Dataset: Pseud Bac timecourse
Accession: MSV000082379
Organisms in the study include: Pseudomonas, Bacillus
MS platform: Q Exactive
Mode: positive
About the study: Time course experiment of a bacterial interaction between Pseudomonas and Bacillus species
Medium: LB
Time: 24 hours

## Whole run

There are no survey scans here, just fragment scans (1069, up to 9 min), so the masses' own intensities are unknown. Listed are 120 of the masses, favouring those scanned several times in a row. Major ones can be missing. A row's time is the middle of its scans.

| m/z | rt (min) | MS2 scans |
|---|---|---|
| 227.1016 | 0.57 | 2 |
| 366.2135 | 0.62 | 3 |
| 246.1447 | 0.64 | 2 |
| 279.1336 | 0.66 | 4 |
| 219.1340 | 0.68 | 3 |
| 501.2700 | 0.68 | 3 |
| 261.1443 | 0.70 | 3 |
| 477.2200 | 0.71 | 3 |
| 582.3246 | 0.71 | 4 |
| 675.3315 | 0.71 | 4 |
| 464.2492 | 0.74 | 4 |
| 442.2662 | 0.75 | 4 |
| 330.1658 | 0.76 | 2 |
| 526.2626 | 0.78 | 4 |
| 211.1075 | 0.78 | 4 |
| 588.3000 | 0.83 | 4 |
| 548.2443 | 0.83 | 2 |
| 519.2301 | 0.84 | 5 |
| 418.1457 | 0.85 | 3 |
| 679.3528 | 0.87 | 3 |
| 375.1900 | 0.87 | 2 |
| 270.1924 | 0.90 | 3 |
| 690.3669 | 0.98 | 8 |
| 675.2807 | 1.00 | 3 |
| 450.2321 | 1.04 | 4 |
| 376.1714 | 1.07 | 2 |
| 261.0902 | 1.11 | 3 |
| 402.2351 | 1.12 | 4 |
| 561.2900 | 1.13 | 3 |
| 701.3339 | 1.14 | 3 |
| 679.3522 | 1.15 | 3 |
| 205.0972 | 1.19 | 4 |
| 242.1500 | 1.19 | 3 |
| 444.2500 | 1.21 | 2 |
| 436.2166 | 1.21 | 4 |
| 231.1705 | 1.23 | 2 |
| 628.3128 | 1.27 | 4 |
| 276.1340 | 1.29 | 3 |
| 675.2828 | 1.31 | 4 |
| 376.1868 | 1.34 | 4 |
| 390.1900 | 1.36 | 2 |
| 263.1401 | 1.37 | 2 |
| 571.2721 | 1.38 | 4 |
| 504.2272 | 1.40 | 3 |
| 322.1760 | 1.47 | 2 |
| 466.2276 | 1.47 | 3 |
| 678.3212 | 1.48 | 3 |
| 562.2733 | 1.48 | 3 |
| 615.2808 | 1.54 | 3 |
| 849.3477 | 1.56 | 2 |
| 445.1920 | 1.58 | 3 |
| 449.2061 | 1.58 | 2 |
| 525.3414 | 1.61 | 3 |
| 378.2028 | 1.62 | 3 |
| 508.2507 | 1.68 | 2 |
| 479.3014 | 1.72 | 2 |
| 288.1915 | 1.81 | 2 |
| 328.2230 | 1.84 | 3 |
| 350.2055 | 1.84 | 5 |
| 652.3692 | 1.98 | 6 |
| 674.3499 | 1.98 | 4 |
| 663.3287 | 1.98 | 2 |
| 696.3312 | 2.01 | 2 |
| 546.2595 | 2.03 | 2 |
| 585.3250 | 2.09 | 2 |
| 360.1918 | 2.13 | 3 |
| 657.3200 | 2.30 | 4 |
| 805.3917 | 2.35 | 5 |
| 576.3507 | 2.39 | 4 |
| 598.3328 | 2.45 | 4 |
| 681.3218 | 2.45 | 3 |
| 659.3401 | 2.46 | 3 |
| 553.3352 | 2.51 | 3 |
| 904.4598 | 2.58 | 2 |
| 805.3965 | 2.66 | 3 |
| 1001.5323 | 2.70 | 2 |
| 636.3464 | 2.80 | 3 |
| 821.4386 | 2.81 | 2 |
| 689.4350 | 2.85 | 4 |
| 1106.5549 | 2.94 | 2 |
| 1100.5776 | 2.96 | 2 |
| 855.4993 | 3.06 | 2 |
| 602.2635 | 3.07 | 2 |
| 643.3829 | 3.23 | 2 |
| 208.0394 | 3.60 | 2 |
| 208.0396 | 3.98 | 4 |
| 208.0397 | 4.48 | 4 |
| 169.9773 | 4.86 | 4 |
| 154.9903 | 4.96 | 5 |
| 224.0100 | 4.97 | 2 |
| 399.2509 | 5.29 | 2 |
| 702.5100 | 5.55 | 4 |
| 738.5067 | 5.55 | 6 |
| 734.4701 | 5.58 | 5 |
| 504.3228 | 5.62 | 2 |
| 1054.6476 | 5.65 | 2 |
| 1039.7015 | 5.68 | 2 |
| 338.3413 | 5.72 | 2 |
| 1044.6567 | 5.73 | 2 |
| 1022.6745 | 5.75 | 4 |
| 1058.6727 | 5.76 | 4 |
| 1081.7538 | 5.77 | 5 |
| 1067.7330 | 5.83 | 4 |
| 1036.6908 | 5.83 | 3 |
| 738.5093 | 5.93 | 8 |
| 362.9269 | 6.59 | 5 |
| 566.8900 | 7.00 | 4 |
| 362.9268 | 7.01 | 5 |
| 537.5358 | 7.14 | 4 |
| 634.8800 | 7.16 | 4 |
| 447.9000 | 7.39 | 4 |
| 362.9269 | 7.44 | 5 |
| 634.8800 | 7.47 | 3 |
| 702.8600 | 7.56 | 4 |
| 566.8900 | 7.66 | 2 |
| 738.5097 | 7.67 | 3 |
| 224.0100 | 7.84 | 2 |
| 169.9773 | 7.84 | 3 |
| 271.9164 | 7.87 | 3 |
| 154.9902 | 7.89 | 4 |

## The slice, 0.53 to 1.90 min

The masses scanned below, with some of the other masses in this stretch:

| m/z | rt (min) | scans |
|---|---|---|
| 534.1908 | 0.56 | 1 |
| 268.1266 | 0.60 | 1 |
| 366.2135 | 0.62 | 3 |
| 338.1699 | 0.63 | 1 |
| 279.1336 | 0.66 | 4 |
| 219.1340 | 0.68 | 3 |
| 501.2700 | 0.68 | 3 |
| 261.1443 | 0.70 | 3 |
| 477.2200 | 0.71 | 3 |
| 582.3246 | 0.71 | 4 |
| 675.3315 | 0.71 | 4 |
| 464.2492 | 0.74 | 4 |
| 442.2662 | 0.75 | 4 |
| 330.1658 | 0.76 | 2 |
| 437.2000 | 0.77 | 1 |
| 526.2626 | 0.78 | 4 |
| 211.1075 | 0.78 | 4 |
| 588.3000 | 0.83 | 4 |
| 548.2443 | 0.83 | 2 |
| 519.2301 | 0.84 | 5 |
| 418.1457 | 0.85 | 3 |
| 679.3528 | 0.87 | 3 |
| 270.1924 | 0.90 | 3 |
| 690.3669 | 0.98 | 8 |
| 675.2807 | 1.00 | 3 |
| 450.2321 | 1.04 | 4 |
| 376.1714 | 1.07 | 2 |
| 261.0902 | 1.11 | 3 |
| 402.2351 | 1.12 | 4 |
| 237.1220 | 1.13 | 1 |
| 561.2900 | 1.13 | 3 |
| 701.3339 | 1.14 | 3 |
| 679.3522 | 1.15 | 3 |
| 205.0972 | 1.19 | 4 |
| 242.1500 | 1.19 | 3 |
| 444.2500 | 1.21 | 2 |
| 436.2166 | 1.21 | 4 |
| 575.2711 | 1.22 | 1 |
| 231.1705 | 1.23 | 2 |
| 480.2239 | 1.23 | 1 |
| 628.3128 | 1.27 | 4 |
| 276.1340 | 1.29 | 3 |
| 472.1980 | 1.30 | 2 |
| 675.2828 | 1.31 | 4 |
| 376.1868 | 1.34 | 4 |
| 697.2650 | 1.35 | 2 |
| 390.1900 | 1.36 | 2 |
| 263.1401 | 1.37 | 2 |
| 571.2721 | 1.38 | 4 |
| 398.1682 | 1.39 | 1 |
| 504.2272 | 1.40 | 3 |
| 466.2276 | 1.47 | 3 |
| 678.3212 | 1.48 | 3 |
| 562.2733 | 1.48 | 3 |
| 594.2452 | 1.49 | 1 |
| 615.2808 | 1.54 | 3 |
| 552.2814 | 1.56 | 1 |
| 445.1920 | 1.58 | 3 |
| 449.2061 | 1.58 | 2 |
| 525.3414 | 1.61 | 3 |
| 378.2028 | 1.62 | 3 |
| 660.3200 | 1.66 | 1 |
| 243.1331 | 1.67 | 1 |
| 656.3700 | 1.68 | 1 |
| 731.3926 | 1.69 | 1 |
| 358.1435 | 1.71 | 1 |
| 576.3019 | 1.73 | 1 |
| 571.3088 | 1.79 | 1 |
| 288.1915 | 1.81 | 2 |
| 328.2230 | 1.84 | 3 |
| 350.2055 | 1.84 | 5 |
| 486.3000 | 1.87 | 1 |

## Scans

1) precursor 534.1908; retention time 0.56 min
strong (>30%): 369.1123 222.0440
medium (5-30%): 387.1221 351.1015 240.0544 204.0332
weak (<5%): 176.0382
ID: Candidate ion formulas, none certain: C25H32N3O8S+, score 0.23.

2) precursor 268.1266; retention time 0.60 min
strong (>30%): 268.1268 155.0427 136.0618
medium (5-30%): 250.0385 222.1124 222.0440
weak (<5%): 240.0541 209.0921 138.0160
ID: C10H19N3NaO4+; most likely C10H19N3O4 as [M+Na]+. No structure assigned. Class: Carboxylic acids and derivatives.
Ranked candidates for C10H19N3O4 [M+Na]+: 0.09 Ile-Asn, CCC(C)C(N)C(=O)NC(CC(N)=O)C(=O)O; 0.05 leucylasparagine, CC(C)CC(N)C(=O)NC(CC(N)=O)C(=O)O; 0.86 none of these
Peak formulas, by exact mass: 138.0160 C4H5NNaO3+; 155.0427 C4H8N2NaO3+; 268.1268 precursor

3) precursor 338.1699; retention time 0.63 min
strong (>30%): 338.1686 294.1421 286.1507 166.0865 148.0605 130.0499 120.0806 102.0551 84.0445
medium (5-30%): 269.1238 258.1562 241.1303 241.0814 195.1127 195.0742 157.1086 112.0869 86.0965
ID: Best ion formula, uncertain: C14H25N3NaO5+. A better scan would help confirm this.
Peak formulas, by exact mass: 84.0445 C4H6NO+; 86.0965 C5H12N+; 102.0551 C4H8NO2+; 112.0869 C5H10N3+; 120.0806 C8H10N+; 130.0499 C5H8NO3+; 148.0605 C5H10NO4+; 166.0865 C9H12NO2+; 195.0742 C7H12N2NaO3+; 195.1127 C10H15N2O2+; 241.0814 C10H13N2O5+; 294.1421 C12H21N3NaO4+ loss of C2H4O; 338.1686 precursor

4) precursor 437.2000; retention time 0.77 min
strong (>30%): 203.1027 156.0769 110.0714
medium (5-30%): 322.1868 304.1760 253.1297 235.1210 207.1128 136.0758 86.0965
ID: Fragments with one fitting formula: 156.0769 C6H10N3O2+, 136.0758 C8H10NO+, 110.0714 C5H8N3+, 86.0965 C5H12N+. Possible markers: 136.0758 (tyrosine immonium), 110.0714 (histidine immonium).

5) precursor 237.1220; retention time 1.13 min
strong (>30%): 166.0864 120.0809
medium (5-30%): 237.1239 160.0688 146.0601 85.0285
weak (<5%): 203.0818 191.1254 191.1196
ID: Fragments with one fitting formula: 120.0809 C8H10N+, 85.0285 C4H5O2+. Possible markers: 120.0809 (phenylalanine immonium).

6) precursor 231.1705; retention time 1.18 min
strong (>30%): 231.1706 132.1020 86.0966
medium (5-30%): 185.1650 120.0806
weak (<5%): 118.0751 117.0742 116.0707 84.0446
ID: C11H23N2O3+; most likely C11H22N2O3 as [M+H]+. No structure assigned. Class: Carboxylic acids and derivatives.
Peak formulas, by exact mass: 86.0966 C5H12N+; 120.0806 C8H10N+; 132.1020 C6H14NO2+ loss of C5H9NO; 185.1650 C10H21N2O+ loss of CH2O2; 231.1706 precursor

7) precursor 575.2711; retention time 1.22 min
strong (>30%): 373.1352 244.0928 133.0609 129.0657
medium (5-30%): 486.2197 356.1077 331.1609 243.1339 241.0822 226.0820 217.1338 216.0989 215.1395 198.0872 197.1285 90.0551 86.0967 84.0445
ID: Fragments with one fitting formula: 129.0657 C5H9N2O2+, 90.0551 C3H8NO2+, 86.0967 C5H12N+, 84.0445 C4H6NO+. Possible markers: 86.0967 (leucine or isoleucine immonium), 84.0445 (glutamate or glutamine fragment). Candidate ion formulas, none certain: C28H39N4O9+, score 0.13.

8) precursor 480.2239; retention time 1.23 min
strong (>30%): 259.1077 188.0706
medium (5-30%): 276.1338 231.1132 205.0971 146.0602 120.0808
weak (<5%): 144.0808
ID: [M+H]+ of C25H29N5O5; a weak lead is NC(=O)CCC(N)C(=O)NC(Cc1ccccc1)C(=O)NC(Cc1c[nH]c2ccccc12)C(=O)O or something close to it.
Ranked candidates: 0.41 NC(=O)CCC(N)C(=O)NC(Cc1ccccc1)C(=O)NC(Cc1c[nH]c2ccccc12)C(=O)O as [M+H]+; 0.06 O=C(CCC1NC(=O)C(Cc2ccccc2)NC1=O)NC(Cc1c[nH]c2ccccc12)C(=O)O as [M+NH4]+; 0.53 none of these
Peak formulas, by exact mass: 120.0808 C8H10N+; 144.0808 C10H10N+; 146.0602 C9H8NO+; 188.0706 C11H10NO2+; 205.0971 C11H13N2O2+; 231.1132 C13H15N2O2+; 259.1077 C14H15N2O3+; 276.1338 C14H18N3O3+

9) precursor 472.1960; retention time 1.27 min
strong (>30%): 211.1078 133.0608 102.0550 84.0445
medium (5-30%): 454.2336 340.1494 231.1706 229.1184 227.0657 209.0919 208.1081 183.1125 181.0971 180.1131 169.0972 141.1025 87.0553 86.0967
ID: Fragments with one fitting formula: 169.0972 C8H13N2O2+, 141.1025 C7H13N2O+, 102.0550 C4H8NO2+, 87.0553 C3H7N2O+, 86.0967 C5H12N+, 84.0445 C4H6NO+. Possible markers: 84.0445 (glutamate or glutamine fragment).

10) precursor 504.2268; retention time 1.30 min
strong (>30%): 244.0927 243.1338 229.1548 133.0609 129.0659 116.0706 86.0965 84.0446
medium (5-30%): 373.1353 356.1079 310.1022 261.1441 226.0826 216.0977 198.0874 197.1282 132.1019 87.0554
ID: Fragments with one fitting formula: 132.1019 C6H14NO2+, 129.0659 C5H9N2O2+, 116.0706 C5H10NO2+, 87.0554 C3H7N2O+, 86.0965 C5H12N+, 84.0446 C4H6NO+. Possible markers: 84.0446 (glutamate or glutamine fragment).

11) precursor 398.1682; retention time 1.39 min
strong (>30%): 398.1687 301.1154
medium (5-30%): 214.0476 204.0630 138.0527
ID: [M+Na]+ of C19H25N3O5; a weak lead is Pro-Tyr-Pro, O=C(NC(Cc1ccc(O)cc1)C(=O)N1CCCC1C(=O)O)C1CCCN1 or something close to it.
Peak formulas, by exact mass: 138.0527 C5H9NNaO2+; 204.0630 C9H11NNaO3+; 214.0476 C10H9NNaO3+; 301.1154 C14H18N2NaO4+ loss of C5H7NO; 398.1687 precursor

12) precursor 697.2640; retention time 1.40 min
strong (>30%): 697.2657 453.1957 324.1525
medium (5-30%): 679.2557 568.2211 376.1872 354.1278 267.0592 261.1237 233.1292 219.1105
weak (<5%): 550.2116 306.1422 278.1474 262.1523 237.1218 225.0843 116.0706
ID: C27H42N6NaO14+; most likely C27H42N6O14 as [M+Na]+. No structure assigned.
Peak formulas, by exact mass: 116.0706 C5H10NO2+; 219.1105 C10H16N2NaO2+; 225.0843 C8H14N2NaO4+; 237.1218 C10H18N2NaO3+; 261.1237 C14H17N2O3+; 262.1523 C12H21N3NaO2+; 278.1474 C12H21N3NaO3+; 306.1422 C13H21N3NaO4+; 568.2211 C22H35N5NaO11+; 679.2557 C27H40N6NaO13+ loss of H2O; 697.2657 precursor

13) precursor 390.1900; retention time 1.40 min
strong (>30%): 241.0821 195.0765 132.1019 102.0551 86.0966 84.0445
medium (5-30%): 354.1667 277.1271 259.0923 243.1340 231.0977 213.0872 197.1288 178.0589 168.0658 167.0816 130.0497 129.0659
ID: Fragments with one fitting formula: 168.0658 C8H10NO3+, 167.0816 C8H11N2O2+, 132.1019 C6H14NO2+, 130.0497 C5H8NO3+, 129.0659 C5H9N2O2+, 102.0551 C4H8NO2+, 86.0966 C5H12N+, 84.0445 C4H6NO+. Possible markers: 86.0966 (leucine or isoleucine immonium), 84.0445 (glutamate or glutamine fragment).

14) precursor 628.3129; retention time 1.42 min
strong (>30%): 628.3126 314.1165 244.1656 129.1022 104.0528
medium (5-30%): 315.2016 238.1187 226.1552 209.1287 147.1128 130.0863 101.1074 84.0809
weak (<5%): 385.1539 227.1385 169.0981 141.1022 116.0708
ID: C27H46N7O8S+; most likely C27H45N7O8S as [M+H]+. No structure assigned. Class: Polypeptides.
Ranked candidates for C27H45N7O8S [M+H]+: 0.14 CSCCC(NC(=O)C(C)NC(=O)C1CCC(=O)N1)C(=O)NC(C)C(=O)N1CCCC1C(=O)NC(CCCCN)C(=O)O (in silico); 0.86 none of these
Peak formulas, by exact mass: 84.0809 C5H10N+; 101.1074 C5H13N2+; 104.0528 C4H10NS+; 129.1022 C6H13N2O+; 130.0863 C6H12NO2+; 141.1022 C7H13N2O+; 147.1128 C6H15N2O2+; 169.0981 C8H13N2O2+; 209.1287 C11H17N2O2+; 226.1552 C11H20N3O2+; 238.1187 C11H16N3O3+; 244.1656 C11H22N3O3+; 385.1539 C16H25N4O5S+; 628.3126 precursor

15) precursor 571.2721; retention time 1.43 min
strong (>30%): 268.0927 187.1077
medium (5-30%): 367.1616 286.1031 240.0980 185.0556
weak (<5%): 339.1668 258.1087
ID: C24H39N6O10+; most likely C24H38N6O10 as [M+H]+. No structure assigned.
Peak formulas, by exact mass: 185.0556 C7H9N2O4+; 187.1077 C8H15N2O3+; 240.0980 C10H14N3O4+; 268.0927 C11H14N3O5+; 286.1031 C11H16N3O6+; 339.1668 C15H23N4O5+; 367.1616 C16H23N4O6+

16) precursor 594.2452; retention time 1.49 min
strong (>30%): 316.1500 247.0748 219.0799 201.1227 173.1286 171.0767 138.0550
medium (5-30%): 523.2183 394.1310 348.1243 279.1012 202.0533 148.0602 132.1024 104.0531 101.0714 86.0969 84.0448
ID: C23H40N5O11S+; most likely C23H39N5O11S as [M+H]+. No structure assigned.
Peak formulas, by exact mass: 84.0448 C4H6NO+; 86.0969 C5H12N+; 101.0714 C4H9N2O+; 104.0531 C4H10NS+; 132.1024 C6H14NO2+; 138.0550 C7H8NO2+; 148.0602 C5H10NO4+; 171.0767 C7H11N2O3+; 173.1286 C8H17N2O2+; 201.1227 C9H17N2O3+; 202.0533 C8H12NO3S+; 316.1500 C13H22N3O6+; 348.1243 C9H22N3O11+; 523.2183 C21H37N3O10S+•

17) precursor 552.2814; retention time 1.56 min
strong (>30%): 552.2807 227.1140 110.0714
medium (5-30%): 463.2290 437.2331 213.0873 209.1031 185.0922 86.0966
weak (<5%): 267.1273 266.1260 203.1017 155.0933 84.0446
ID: Fragments with one fitting formula: 110.0714 C5H8N3+, 86.0966 C5H12N+. Possible markers: 110.0714 (histidine immonium).

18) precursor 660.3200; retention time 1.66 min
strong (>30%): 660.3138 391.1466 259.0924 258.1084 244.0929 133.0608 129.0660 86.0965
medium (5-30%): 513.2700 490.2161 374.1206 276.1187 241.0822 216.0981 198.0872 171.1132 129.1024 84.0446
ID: Fragments with one fitting formula: 171.1132 C8H15N2O2+, 129.1024 C6H13N2O+, 129.0660 C5H9N2O2+, 86.0965 C5H12N+, 84.0446 C4H6NO+. Possible markers: 86.0965 (leucine or isoleucine immonium), 84.0446 (glutamate or glutamine fragment).

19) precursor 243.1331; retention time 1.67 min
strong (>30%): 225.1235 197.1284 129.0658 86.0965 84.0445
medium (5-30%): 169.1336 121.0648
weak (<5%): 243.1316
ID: C11H19N2O4+; most likely C11H18N2O4 as [M+H]+. No structure assigned. Class: Carboxylic acids and derivatives.
Ranked candidates for C11H18N2O4 [M+H]+: 0.06 3-(5-butan-2-yl-3,6-dioxopiperazin-2-yl)propanoic acid, CCC(C)C1NC(=O)C(CCC(=O)O)NC1=O; 0.06 PyroglutamylIsoleucine, CCC(C)C(NC(=O)C1CCC(=O)N1)C(=O)O; 0.05 Pyroglutamylleucine, CC(C)CC(NC(=O)C1CCC(=O)N1)C(=O)O; 0.83 none of these
Peak formulas, by exact mass: 84.0445 C4H6NO+; 86.0965 C5H12N+; 121.0648 C8H9O+; 129.0658 C5H9N2O2+; 169.1336 C9H17N2O+ loss of C2H2O3; 197.1284 C10H17N2O2+ loss of CH2O2; 225.1235 C11H17N2O3+ loss of H2O; 243.1316 precursor

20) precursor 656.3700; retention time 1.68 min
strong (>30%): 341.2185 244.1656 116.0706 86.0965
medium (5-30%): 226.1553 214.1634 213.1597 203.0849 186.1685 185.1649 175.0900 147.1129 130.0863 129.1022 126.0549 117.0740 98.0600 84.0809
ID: Fragments with one fitting formula: 147.1129 C6H15N2O2+, 130.0863 C6H12NO2+, 129.1022 C6H13N2O+, 126.0549 C6H8NO2+, 116.0706 C5H10NO2+, 98.0600 C5H8NO+, 86.0965 C5H12N+, 84.0809 C5H10N+. Possible markers: 86.0965 (leucine or isoleucine immonium). Candidate ion formulas, none certain: C39H50N3O6+, score 0.11.

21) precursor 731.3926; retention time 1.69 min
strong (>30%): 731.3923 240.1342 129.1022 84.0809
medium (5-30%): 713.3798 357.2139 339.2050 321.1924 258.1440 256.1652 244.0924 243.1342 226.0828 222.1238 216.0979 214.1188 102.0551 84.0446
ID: C31H55N8O12+; most likely C31H54N8O12 as [M+H]+. No structure assigned.
Peak formulas, by exact mass: 84.0446 C4H6NO+; 84.0809 C5H10N+; 102.0551 C4H8NO2+; 129.1022 C6H13N2O+; 214.1188 C9H16N3O3+; 216.0979 C8H14N3O4+; 222.1238 C11H16N3O2+; 240.1342 C11H18N3O3+; 243.1342 C11H19N2O4+; 244.0924 C9H14N3O5+; 256.1652 C12H22N3O3+; 258.1440 C11H20N3O4+; 321.1924 C16H25N4O3+; 339.2050 C17H23N8+; 731.3923 precursor

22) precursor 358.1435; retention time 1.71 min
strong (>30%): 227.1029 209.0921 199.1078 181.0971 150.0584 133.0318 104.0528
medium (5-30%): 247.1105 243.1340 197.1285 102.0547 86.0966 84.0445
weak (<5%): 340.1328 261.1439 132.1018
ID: Best ion formula, uncertain: C15H24N3O5S+.
Peak formulas, by exact mass: 84.0445 C4H6NO+; 86.0966 C5H12N+; 102.0547 C4H8NO2+; 104.0528 C4H10NS+; 132.1018 C6H14NO2+; 133.0318 C5H9O2S+; 150.0584 C5H12NO2S+; 181.0971 C9H13N2O2+; 197.1285 C10H17N2O2+; 199.1078 C9H15N2O3+; 209.0921 C10H13N2O3+; 227.1029 C10H15N2O4+; 243.1340 C11H19N2O4+; 247.1105 C10H19N2O3S+; 340.1328 C15H22N3O4S+ loss of H2O

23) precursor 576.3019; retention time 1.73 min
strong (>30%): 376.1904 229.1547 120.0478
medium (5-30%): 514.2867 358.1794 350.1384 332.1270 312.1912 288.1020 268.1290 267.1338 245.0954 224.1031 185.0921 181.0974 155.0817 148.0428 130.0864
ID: Fragments with one fitting formula: 155.0817 C7H11N2O2+, 130.0864 C6H12NO2+.

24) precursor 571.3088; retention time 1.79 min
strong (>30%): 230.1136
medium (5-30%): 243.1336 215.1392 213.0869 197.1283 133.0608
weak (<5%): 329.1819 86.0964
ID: [M+H]+ of C25H42N6O9; a weak lead is CCC(C)C(NC(=O)C(N)CCC(=O)O)C(=O)NC(C(=O)N1CCCC1C(=O)NC(CC(N)=O)C(=O)O)C(C)C or something close to it. Class: Polypeptides.
Ranked candidates for C25H42N6O9 [M+H]+: 0.28 CCC(C)C(NC(=O)C(N)CCC(=O)O)C(=O)NC(C(=O)N1CCCC1C(=O)NC(CC(N)=O)C(=O)O)C(C)C; 0.72 none of these
Peak formulas, by exact mass: 86.0964 C5H12N+; 133.0608 C4H9N2O3+; 197.1283 C10H17N2O2+; 213.0869 C9H13N2O4+; 215.1392 C10H19N2O3+; 230.1136 C9H16N3O4+; 243.1336 C11H19N2O4+

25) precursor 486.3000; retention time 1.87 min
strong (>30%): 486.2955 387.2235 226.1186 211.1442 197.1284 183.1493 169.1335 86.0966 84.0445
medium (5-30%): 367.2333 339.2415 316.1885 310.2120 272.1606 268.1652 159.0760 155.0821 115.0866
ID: Fragments with one fitting formula: 169.1335 C9H17N2O+, 159.0760 C6H11N2O3+, 155.0821 C7H11N2O2+, 115.0866 C5H11N2O+, 86.0966 C5H12N+, 84.0445 C4H6NO+. Possible markers: 86.0966 (leucine or isoleucine immonium), 84.0445 (glutamate or glutamine fragment). Candidate ion formulas, none certain: C24H44N3O5S+, score 0.23.

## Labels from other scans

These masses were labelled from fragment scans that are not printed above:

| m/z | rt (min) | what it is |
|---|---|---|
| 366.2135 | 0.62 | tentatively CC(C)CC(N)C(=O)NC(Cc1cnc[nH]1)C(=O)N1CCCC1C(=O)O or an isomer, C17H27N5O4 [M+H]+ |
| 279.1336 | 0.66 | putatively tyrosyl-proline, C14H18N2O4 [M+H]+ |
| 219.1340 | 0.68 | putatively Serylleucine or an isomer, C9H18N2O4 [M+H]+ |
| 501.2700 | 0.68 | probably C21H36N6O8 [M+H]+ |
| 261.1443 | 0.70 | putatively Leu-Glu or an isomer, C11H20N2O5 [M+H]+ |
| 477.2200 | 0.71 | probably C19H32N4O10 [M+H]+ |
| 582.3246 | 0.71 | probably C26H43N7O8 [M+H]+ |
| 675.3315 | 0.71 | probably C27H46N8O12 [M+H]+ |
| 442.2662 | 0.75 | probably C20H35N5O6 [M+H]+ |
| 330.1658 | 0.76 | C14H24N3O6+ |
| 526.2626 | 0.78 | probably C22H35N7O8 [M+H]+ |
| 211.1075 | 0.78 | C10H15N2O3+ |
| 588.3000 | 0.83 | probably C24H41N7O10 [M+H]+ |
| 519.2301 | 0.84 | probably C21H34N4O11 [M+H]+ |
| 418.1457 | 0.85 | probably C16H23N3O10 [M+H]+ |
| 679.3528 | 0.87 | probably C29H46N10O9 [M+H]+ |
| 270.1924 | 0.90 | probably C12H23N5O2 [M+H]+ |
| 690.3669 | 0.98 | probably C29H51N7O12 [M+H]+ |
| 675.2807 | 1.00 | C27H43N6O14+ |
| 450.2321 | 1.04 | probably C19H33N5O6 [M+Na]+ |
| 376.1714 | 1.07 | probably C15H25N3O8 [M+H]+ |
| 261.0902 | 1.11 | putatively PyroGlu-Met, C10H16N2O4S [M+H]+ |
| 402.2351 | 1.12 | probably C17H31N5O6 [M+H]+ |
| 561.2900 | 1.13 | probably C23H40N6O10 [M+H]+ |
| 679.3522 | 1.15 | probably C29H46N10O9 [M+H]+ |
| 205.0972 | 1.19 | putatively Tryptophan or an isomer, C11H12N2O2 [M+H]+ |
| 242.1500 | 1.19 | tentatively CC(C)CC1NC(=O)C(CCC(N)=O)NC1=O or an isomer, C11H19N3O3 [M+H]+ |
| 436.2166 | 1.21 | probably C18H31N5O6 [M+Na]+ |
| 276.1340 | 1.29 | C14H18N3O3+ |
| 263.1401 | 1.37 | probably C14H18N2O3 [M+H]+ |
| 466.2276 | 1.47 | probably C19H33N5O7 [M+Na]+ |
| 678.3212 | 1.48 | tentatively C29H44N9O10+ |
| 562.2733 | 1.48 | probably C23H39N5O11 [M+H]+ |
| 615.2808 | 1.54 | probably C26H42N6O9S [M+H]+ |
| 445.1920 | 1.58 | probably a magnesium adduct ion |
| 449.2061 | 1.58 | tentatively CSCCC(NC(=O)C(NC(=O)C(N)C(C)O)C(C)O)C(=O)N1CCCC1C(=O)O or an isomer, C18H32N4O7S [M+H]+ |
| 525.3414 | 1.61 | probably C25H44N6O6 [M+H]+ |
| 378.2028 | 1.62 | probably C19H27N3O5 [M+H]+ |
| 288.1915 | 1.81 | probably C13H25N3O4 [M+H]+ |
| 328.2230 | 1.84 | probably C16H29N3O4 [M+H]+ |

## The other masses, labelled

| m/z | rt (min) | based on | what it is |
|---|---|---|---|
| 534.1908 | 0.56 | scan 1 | unknown |
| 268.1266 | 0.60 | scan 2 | probably C10H19N3O4 [M+Na]+ |
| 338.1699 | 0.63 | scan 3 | tentatively C14H25N3NaO5+ |
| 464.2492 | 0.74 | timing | probably [M+Na]+ of the molecule that gives 442.2662 (C20H35N5O6) |
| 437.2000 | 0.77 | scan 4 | unknown |
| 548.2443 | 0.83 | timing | probably [M+Na]+ of the molecule that gives 526.2626 (C22H35N7O8) |
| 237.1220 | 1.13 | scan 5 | unknown |
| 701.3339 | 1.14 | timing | probably [M+Na]+ of the molecule that gives 679.3522 (C29H46N10O9) |
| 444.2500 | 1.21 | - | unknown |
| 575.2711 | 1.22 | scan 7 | unknown |
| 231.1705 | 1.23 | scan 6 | probably C11H22N2O3 [M+H]+ |
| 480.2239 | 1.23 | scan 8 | tentatively NC(=O)CCC(N)C(=O)NC(Cc1ccccc1)C(=O)NC(Cc1c[nH]c2ccccc12)C(=O)O or an isomer, C25H29N5O5 [M+H]+ |
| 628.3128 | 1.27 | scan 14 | probably C27H45N7O8S [M+H]+ |
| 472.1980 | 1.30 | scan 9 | unknown |
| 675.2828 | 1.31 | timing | probably [M+H]+ of the molecule that gives 697.2650 (C27H42N6O14) |
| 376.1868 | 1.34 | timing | probably [M+H]+ of the molecule that gives 398.1682 (tentatively Pro-Tyr-Pro or an isomer) |
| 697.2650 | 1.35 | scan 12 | probably C27H42N6O14 [M+Na]+ |
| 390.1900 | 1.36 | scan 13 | unknown |
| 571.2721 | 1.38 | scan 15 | probably C24H38N6O10 [M+H]+ |
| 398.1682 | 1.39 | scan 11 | tentatively Pro-Tyr-Pro or an isomer, C19H25N3O5 [M+Na]+ |
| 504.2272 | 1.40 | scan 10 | unknown |
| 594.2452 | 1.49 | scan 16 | probably C23H39N5O11S [M+H]+ |
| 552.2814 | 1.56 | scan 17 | unknown |
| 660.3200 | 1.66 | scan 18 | unknown |
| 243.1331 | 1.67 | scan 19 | probably C11H18N2O4 [M+H]+ |
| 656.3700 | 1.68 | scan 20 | unknown |
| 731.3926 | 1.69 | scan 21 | probably C31H54N8O12 [M+H]+ |
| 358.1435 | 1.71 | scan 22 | tentatively C15H24N3O5S+ |
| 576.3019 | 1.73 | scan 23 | unknown |
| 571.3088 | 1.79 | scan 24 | tentatively CCC(C)C(NC(=O)C(N)CCC(=O)O)C(=O)NC(C(=O)N1CCCC1C(=O)NC(CC(N)=O)C(=O)O)C(C)C or an isomer, C25H42N6O9 [M+H]+ |
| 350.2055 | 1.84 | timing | probably [M+Na]+ of the molecule that gives 328.2230 (C16H29N3O4) |
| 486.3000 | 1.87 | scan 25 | unknown |

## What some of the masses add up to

- At 0.75 min, 2 masses probably come from one molecule, C20H35N5O6: 442.2662 [M+H]+ and 464.2492 [M+Na]+.
- At 0.78 min, 2 masses probably come from one molecule, C22H35N7O8: 526.2626 [M+H]+ and 548.2443 [M+Na]+.
- At 1.15 min, 2 masses probably come from one molecule, C29H46N10O9: 679.3522 [M+H]+ and 701.3339 [M+Na]+.
- At 1.35 min, 2 masses probably come from one molecule, C27H42N6O14: 697.2650 [M+Na]+ and 675.2828 [M+H]+.
- At 1.39 min, 2 masses probably come from one molecule, tentatively Pro-Tyr-Pro or an isomer (C19H25N3O5): 398.1682 [M+Na]+ and 376.1868 [M+H]+.
- At 1.84 min, 2 masses probably come from one molecule, C16H29N3O4: 328.2230 [M+H]+ and 350.2055 [M+Na]+.